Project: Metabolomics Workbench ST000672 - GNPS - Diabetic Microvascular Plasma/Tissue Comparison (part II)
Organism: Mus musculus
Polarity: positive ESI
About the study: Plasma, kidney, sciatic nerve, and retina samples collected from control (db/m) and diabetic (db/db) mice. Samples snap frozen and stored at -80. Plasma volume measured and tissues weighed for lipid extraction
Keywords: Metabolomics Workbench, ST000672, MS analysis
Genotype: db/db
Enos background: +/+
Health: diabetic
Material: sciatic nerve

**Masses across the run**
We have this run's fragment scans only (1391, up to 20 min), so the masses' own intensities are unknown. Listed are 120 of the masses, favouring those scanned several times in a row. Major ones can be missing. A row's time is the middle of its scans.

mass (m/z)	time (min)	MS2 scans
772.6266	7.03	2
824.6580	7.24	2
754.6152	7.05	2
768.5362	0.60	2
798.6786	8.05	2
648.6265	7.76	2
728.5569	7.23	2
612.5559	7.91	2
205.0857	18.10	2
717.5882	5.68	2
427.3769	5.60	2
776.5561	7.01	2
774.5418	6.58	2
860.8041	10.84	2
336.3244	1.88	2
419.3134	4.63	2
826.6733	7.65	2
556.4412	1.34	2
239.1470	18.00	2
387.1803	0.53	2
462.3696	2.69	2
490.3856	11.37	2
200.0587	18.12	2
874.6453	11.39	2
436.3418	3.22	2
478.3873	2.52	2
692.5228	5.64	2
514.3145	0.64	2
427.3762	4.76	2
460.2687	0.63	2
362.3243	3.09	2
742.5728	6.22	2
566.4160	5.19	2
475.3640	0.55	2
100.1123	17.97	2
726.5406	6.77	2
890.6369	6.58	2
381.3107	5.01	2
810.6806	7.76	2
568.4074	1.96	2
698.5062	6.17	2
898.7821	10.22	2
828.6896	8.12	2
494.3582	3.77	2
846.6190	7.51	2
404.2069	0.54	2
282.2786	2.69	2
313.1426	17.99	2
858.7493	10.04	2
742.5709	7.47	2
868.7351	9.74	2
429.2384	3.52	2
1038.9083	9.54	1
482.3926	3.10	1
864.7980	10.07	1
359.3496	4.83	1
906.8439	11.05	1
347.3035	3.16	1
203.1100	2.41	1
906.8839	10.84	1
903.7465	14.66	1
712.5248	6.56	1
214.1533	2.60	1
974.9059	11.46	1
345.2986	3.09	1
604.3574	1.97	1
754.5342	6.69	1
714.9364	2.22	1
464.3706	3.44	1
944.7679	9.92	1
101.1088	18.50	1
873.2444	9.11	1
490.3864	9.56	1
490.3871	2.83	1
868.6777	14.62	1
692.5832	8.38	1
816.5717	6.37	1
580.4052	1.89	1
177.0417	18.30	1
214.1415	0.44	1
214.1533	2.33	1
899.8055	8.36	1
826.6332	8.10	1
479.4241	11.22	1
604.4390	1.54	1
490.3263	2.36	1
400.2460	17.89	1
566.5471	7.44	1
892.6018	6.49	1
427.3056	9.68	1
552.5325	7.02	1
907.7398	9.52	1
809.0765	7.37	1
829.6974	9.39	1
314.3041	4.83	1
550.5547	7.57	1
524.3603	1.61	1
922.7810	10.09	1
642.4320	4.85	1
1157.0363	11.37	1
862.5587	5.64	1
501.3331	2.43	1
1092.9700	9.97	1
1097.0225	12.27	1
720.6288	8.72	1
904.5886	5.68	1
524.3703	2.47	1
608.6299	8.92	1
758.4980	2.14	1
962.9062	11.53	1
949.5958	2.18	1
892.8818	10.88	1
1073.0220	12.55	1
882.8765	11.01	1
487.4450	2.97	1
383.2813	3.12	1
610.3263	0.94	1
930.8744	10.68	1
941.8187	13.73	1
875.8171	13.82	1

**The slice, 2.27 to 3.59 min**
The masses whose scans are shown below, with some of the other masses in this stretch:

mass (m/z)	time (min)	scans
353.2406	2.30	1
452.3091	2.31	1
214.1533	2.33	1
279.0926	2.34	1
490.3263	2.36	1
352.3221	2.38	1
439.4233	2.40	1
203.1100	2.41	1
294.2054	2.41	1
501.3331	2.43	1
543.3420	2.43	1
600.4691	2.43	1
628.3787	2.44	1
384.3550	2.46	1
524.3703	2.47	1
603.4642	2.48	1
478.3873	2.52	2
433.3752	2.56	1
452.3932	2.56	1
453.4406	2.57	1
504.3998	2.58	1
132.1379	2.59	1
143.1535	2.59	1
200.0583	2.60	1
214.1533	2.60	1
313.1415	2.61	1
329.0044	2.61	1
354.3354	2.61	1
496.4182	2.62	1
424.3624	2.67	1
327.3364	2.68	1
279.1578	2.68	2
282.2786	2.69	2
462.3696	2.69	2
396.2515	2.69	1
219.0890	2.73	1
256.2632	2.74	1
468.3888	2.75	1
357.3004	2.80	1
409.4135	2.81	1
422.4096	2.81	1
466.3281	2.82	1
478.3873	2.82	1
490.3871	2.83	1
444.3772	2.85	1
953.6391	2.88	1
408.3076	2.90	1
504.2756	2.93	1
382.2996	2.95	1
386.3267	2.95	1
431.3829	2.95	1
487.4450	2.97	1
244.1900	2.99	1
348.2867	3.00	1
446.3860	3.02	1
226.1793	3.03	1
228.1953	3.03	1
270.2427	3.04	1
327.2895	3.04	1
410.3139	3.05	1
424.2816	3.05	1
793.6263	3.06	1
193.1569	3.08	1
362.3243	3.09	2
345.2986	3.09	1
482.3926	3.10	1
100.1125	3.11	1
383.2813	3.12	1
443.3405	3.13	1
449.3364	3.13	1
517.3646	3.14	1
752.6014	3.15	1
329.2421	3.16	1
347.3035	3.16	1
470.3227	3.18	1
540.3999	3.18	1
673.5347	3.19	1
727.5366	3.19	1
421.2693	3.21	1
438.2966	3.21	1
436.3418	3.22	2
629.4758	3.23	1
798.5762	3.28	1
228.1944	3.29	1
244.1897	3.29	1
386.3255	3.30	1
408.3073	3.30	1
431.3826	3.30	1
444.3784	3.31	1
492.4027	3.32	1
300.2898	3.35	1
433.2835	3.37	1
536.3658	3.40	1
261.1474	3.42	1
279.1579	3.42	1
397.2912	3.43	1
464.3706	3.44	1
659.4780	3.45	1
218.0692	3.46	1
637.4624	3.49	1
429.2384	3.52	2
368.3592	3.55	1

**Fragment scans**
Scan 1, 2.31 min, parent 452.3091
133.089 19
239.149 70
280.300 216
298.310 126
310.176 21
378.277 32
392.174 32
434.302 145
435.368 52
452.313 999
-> Lipid LPE O-17:1 (C22H46NO6P, [M+H]+); chains and positions are not fixed.
Annotated peaks:
280.300 C19H38N+ (C3H9O6P lost)
298.310 C19H40NO+ (C3H7O5P lost)
310.176 C13H29NO5P+ (C9H18O lost)
378.277 C19H41NO4P+ (C3H6O2 lost)
434.302 C22H45NO5P+ (H2O lost)
452.313 C22H47NO6P+ (precursor)

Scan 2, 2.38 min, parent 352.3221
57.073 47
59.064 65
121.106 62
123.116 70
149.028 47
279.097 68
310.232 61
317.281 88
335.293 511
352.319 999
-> Best ion formula, uncertain: C22H42NO2+. This scan alone may not settle the call.
Annotated peaks:
123.116 C9H15+
335.293 C22H39O2+ (NH3 lost)
352.319 C22H42NO2+ (precursor)

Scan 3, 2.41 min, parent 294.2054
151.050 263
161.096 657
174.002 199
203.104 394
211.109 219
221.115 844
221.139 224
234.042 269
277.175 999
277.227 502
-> Composition C17H28NO3+; not identified further.

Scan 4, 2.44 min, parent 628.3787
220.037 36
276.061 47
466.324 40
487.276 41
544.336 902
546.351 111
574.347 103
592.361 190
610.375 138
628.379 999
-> Losses from the precursor: 2 H2O to 592.361, 3 H2O to 574.347.

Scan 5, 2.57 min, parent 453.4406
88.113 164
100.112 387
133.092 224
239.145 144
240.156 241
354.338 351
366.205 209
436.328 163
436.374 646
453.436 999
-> Low-mass fragments fit 100.112 C6H14N+, 88.113 C5H14N+.

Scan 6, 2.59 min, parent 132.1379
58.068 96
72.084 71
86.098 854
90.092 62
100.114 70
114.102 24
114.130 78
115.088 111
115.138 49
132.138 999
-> Composition C7H18NO+; not identified further. This scan alone may not settle the call.

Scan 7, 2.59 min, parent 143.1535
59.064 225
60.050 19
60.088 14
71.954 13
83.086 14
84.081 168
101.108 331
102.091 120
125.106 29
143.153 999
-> C8H19N2+; most likely C8H18N2 as [M+H]+. No structure assigned. Likely class: Organonitrogen compounds.
Possible structures for C8H18N2 [M+H]+ (probability):
N,N'-di(propan-2-yl)ethene-1,2-diamine, CC(C)NC=CNC(C)C (0.06)
N,N'-di(propan-2-yl)ethanimidamide, CC(=NC(C)C)NC(C)C (0.06)
none of these (0.88)
Annotated peaks:
83.086 C6H11+ (C2H8N2 lost)
84.081 C5H10N+ (C3H9N lost)
101.108 C5H13N2+ (C3H6 lost)
143.153 C8H19N2+ (precursor)

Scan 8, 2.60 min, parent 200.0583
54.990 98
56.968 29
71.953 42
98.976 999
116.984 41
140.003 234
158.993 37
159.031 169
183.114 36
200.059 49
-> Probably not a sample metabolite as such: calcium adduct ion, CaC7H14NO3+.

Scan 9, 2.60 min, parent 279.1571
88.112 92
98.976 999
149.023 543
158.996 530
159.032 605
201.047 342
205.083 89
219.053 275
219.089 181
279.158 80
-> Probably not a sample metabolite as such: calcium adduct ion, CaC10H27N2O4+.

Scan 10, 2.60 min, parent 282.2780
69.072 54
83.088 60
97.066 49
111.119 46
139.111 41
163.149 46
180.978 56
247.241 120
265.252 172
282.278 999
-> C18H36NO+; most likely C18H35NO as [M+H]+. No structure assigned.

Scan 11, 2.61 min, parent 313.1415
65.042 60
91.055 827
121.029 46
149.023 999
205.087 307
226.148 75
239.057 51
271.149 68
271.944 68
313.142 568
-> [M+H]+ of C19H20O4; probably Benzyl butyl phthalate, CCCCOC(=O)c1ccccc1C(=O)OCc1ccccc1 or a near isomer. Likely class: Benzene and substituted derivatives. This scan alone may not settle the call.
Annotated peaks:
91.055 C7H7+
121.029 C7H5O2+ (C12H16O2 lost)
149.023 C8H5O3+ (C11H16O lost)
205.087 C12H13O3+ (C7H8O lost)
313.142 C19H21O4+ (precursor)

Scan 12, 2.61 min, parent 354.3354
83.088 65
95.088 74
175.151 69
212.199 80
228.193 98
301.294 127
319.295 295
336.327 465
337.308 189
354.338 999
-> Composition C22H44NO2+; not identified further. This scan alone may not settle the call.

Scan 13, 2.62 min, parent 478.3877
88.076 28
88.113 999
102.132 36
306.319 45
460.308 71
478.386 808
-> Low-mass fragments fit 88.113 C5H14N+. Candidate ion formulas, none certain: C29H52NO4+ 0.51. If right, neutral C29H51NO4, [M+H]+.

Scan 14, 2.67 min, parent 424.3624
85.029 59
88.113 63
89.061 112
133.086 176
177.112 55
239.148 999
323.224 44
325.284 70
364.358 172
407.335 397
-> Best ion formula, uncertain: C22H50NO6+.
Possible structures for C22H46O6 [M+NH4]+ (probability):
Laureth-5, CCCCCCCCCCCCOCCOCCOCCOCCOCCO (0.20)
none of these (0.80)
Annotated peaks:
85.029 C4H5O2+
239.148 C10H23O6+ (C12H27N lost)
407.335 C22H47O6+ (NH3 lost)

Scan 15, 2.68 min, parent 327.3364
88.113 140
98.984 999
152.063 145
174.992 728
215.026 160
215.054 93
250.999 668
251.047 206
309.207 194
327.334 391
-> Best ion formula, uncertain: C20H43N2O+. The call may need more than this one scan.

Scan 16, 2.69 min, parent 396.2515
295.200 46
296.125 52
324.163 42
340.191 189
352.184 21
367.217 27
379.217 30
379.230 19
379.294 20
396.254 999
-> Losses from the precursor: C4H8 to 340.191. Candidate ion formulas, none certain: C25H34NO3+ 0.27.

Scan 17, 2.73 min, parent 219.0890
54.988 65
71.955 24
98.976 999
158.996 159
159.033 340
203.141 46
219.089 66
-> Reads as metal adduct ion.

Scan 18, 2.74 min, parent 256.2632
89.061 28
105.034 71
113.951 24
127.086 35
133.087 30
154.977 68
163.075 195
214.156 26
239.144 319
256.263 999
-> Best ion formula, uncertain: C16H34NO+.

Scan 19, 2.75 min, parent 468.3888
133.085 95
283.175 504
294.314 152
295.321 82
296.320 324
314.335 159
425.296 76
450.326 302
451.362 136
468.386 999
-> Composition C24H54NO7+; not identified further. This scan alone may not settle the call.

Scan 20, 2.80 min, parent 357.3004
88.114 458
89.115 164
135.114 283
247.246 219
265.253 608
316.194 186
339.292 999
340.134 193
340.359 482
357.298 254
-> Best ion formula, uncertain: C21H41O4+.

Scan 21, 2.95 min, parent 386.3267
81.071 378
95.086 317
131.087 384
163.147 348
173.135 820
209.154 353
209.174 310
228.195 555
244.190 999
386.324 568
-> Best ion formula, uncertain: C22H44NO4+. This scan alone may not settle the call.

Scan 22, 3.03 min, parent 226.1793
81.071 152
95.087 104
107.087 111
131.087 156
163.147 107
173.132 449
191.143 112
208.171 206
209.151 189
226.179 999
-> Composition C13H24NO2+; not identified further.
Annotated peaks:
95.087 C7H11+ (C6H13NO2 lost)
131.087 C10H11+
163.147 C12H19+ (CH5NO2 lost)
173.132 C13H17+ (2 H2O + NH3 lost)
191.143 C13H19O+ (H2O + NH3 lost)
208.171 C13H22NO+ (H2O lost)
226.179 C13H24NO2+ (precursor)

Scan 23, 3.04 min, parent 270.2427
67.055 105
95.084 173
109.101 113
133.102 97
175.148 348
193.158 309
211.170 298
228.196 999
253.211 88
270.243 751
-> Composition C16H32NO2+; not identified further.
Annotated peaks:
67.055 C5H7+
109.101 C8H13+ (C8H19NO2 lost)
133.102 C10H13+
175.148 C13H19+
193.158 C13H21O+
211.170 C13H23O2+ (C3H9N lost)
228.196 C13H26NO2+ (C3H6 lost)
270.243 C16H32NO2+ (precursor)

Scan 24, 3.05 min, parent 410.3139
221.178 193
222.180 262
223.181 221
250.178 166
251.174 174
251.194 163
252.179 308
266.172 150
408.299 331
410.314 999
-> No annotation.

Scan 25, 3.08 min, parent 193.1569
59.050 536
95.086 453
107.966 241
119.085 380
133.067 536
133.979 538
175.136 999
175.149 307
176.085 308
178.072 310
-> Composition C13H21O+; not identified further. Possibly formed in the source.

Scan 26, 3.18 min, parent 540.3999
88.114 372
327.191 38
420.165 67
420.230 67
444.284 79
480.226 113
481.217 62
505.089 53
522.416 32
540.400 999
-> No annotation.

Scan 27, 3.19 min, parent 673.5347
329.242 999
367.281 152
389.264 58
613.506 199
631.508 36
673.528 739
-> Candidate ion formulas, none certain: C37H73N2O8+ 0.18.

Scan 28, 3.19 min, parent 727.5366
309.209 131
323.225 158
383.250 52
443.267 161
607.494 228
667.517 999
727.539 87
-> Losses from the precursor: C2H4O2 to 667.517. Candidate ion formulas, none certain: C40H76N2O7P+ 0.24.

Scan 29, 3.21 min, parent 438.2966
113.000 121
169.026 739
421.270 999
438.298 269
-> Losses from the precursor: NH3 to 421.270. Candidate ion formulas, none certain: C21H45NO6P+ 0.82; C26H41NNaO3+ 0.09. Under C21H45NO6P+: fragment formulas: 421.270 C21H42O6P+, 169.026 C4H10O5P+, 113.000 CH6O4P+.

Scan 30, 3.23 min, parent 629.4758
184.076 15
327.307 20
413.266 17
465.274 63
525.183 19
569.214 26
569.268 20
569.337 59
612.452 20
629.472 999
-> Losses from the precursor: NH3 to 612.452.

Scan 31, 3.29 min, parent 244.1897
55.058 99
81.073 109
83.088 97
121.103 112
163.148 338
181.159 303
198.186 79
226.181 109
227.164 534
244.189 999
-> Composition C13H26NO3+; not identified further. Likely class: Fatty Acyls.
Possible structures for C13H25NO3 [M+H]+ (probability):
13-amino-13-oxotridecanoic acid, NC(=O)CCCCCCCCCCCC(=O)O (in silico) (0.11)
none of these (0.89)
Annotated peaks:
163.148 C12H19+
181.159 C12H21O+ (CH5NO2 lost)
198.186 C12H24NO+ (CH2O2 lost)
226.181 C13H24NO2+ (H2O lost)
227.164 C13H23O3+ (NH3 lost)
244.189 C13H26NO3+ (precursor)

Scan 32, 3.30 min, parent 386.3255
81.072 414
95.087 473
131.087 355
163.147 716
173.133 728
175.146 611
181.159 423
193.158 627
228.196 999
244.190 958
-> Candidate ion formulas, none certain: C22H44NO4+ 0.52. If right, neutral C22H43NO4, [M+H]+. Under C22H44NO4+: peaks explained: 244.190 C13H26NO3+, 228.196 C13H26NO2+, 193.158 C13H21O+, 181.159 C12H21O+, 173.133 C13H17+.

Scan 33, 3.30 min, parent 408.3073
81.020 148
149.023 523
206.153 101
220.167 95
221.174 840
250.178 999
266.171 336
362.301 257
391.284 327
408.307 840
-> Losses from the precursor: NH3 to 391.284. Candidate ion formulas, none certain: C22H43NNaO4+ 0.12.

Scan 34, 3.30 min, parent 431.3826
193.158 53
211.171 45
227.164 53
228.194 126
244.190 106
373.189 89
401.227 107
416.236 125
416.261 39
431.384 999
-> Unassigned.

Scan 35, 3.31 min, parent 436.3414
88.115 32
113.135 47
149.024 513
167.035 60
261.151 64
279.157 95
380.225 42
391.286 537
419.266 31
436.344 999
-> C26H46NO4+; most likely C26H42O4 as [M+NH4]+. No structure assigned. Likely class: Benzene and substituted derivatives. This scan alone may not settle the call.
Annotated peaks:
149.024 C8H5O3+
167.035 C8H7O4+
391.286 C24H39O4+ (C2H7N lost)
436.344 C26H46NO4+ (precursor)

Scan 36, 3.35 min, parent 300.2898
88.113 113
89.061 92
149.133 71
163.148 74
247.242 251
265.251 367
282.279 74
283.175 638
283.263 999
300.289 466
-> Best ion formula, uncertain: C18H38NO2+.
Annotated peaks:
149.133 C11H17+
163.148 C12H19+
247.242 C18H31+ (2 H2O + NH3 lost)
282.279 C18H36NO+ (H2O lost)
283.263 C18H35O2+ (NH3 lost)
300.289 C18H38NO2+ (precursor)

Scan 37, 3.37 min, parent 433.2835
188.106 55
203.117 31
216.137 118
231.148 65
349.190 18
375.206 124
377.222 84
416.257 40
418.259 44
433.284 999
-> [M+H]+ of C28H36N2O2, probably CCOc1ccc2c(c1)C(C)=CC(C)(C)N2c1cc(OCC)cc2c1NC(C)(C)C=C2C. Likely class: Quinolines and derivatives.
Possible structures for C28H36N2O2 [M+H]+ (probability):
CCOc1ccc2c(c1)C(C)=CC(C)(C)N2c1cc(OCC)cc2c1NC(C)(C)C=C2C (0.75)
CCOc1ccc2c(c1)C(C)=CC(C)(C)N2c1c(OCC)ccc2c1C(C)=CC(C)(C)N2 (0.04)
none of these (0.21)
Annotated peaks:
203.117 C12H15N2O+
231.148 C14H19N2O+
349.190 C22H25N2O2+ (C6H12 lost)
375.206 C24H27N2O2+ (C4H10 lost)
377.222 C24H29N2O2+ (C4H8 lost)
416.257 C28H34NO2+ (NH3 lost)
433.284 C28H37N2O2+ (precursor)

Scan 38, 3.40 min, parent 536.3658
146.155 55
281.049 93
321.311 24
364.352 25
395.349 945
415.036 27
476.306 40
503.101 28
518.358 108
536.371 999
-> Losses from the precursor: H2O to 518.358, C2H8NO4P to 395.349. Low-mass fragments fit 146.155 C8H20NO+.

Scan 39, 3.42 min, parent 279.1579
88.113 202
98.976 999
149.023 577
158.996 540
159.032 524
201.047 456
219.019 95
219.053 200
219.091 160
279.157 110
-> Probably not a sample metabolite as such: calcium adduct ion, CaC10H27N2O4+.

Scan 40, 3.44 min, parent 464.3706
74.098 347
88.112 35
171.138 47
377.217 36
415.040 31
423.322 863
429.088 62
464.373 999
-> Best ion formula, uncertain: C28H50NO4+. This scan alone may not settle the call. Some main peaks are unassigned, so the spectrum may be mixed.

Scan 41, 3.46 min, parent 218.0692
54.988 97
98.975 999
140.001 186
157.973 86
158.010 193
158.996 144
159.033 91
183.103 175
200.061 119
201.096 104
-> Probably not a sample metabolite as such: calcium adduct ion, CaC7H16NO4+.

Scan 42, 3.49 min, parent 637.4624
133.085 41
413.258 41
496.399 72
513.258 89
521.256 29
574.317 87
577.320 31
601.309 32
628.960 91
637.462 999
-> Unknown.

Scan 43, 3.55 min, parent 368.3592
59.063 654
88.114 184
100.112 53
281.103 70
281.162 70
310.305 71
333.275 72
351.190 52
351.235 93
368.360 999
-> Low-mass fragments fit 100.112 C6H14N+.

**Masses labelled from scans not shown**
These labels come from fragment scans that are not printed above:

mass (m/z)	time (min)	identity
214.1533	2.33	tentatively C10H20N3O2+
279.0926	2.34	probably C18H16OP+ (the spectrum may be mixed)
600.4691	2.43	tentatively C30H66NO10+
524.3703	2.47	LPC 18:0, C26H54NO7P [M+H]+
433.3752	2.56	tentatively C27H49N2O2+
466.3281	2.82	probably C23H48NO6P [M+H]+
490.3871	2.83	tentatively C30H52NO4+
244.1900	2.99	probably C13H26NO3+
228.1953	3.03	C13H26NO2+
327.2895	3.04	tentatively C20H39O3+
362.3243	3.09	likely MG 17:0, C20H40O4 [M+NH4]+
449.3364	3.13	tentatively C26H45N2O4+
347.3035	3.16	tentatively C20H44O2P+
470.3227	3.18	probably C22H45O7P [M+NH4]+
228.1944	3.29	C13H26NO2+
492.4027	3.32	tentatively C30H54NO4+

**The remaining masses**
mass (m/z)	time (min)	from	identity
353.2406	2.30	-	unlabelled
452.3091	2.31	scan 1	LPE O-17:1, C22H46NO6P [M+H]+
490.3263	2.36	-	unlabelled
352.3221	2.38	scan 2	tentatively C22H42NO2+
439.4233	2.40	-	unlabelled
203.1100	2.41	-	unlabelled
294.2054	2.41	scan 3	probably C17H28NO3+
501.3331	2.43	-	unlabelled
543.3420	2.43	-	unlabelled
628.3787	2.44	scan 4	unlabelled
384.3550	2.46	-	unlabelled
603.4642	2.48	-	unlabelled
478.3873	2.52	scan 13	unlabelled
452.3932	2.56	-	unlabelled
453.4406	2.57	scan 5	unlabelled
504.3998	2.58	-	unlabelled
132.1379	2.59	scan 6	probably C7H18NO+
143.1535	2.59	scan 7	probably C8H18N2 [M+H]+
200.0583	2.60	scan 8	probably a calcium adduct ion
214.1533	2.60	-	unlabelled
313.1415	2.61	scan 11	likely Benzyl butyl phthalate or an isomer, C19H20O4 [M+H]+, usually a lab contaminant
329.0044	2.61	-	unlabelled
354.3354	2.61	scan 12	probably C22H44NO2+
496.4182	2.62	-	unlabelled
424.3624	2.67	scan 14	tentatively C22H50NO6+
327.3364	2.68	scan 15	tentatively C20H43N2O+
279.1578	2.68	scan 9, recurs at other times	probably a calcium adduct ion (perhaps background, or a peak's tail)
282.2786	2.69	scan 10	probably C18H35NO [M+H]+
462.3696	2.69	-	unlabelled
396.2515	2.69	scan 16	unlabelled
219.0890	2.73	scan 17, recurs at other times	probably a metal adduct ion (perhaps background, or a peak's tail)
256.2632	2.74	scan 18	tentatively C16H34NO+
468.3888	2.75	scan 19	probably C24H54NO7+
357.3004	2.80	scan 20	tentatively C21H41O4+
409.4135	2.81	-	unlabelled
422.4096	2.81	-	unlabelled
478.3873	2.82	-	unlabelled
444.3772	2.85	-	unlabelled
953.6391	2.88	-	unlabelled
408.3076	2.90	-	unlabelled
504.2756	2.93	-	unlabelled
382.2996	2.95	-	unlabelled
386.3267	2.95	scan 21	tentatively C22H44NO4+
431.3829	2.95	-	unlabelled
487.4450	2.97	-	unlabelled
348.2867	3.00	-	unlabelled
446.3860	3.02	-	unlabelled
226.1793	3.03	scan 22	C13H24NO2+
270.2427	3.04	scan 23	C16H32NO2+
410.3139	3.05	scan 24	unlabelled
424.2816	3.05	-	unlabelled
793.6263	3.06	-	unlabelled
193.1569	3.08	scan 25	probably C13H21O+
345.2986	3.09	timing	probably [M+H]+ of the molecule that gives 362.3243 (likely MG 17:0)
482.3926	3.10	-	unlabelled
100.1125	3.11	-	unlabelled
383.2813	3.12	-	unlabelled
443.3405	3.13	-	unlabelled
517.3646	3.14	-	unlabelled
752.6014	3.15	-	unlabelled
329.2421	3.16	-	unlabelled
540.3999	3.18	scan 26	unlabelled
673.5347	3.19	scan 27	unlabelled
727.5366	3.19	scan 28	unlabelled
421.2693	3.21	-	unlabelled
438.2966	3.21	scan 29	unlabelled
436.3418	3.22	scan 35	probably C26H42O4 [M+NH4]+
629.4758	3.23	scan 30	unlabelled
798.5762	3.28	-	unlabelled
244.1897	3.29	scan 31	C13H26NO3+
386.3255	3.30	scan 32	unlabelled
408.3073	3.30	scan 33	unlabelled
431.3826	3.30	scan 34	unlabelled
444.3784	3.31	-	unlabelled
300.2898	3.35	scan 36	tentatively C18H38NO2+
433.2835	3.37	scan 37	likely CCOc1ccc2c(c1)C(C)=CC(C)(C)N2c1cc(OCC)cc2c1NC(C)(C)C=C2C, C28H36N2O2 [M+H]+, usually a lab contaminant
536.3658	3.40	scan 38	unlabelled
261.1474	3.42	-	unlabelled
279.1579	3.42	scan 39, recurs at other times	probably a calcium adduct ion (perhaps background, or a peak's tail)
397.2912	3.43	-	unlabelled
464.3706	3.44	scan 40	tentatively C28H50NO4+ (the spectrum may be mixed)
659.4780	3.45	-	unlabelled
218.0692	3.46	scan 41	probably a calcium adduct ion
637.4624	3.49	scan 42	unlabelled
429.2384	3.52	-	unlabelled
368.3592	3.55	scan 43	unlabelled

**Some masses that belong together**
- At 3.09 min, 2 masses probably come from one molecule, likely MG 17:0 (C20H40O4): 362.3243 [M+NH4]+ and 345.2986 [M+H]+.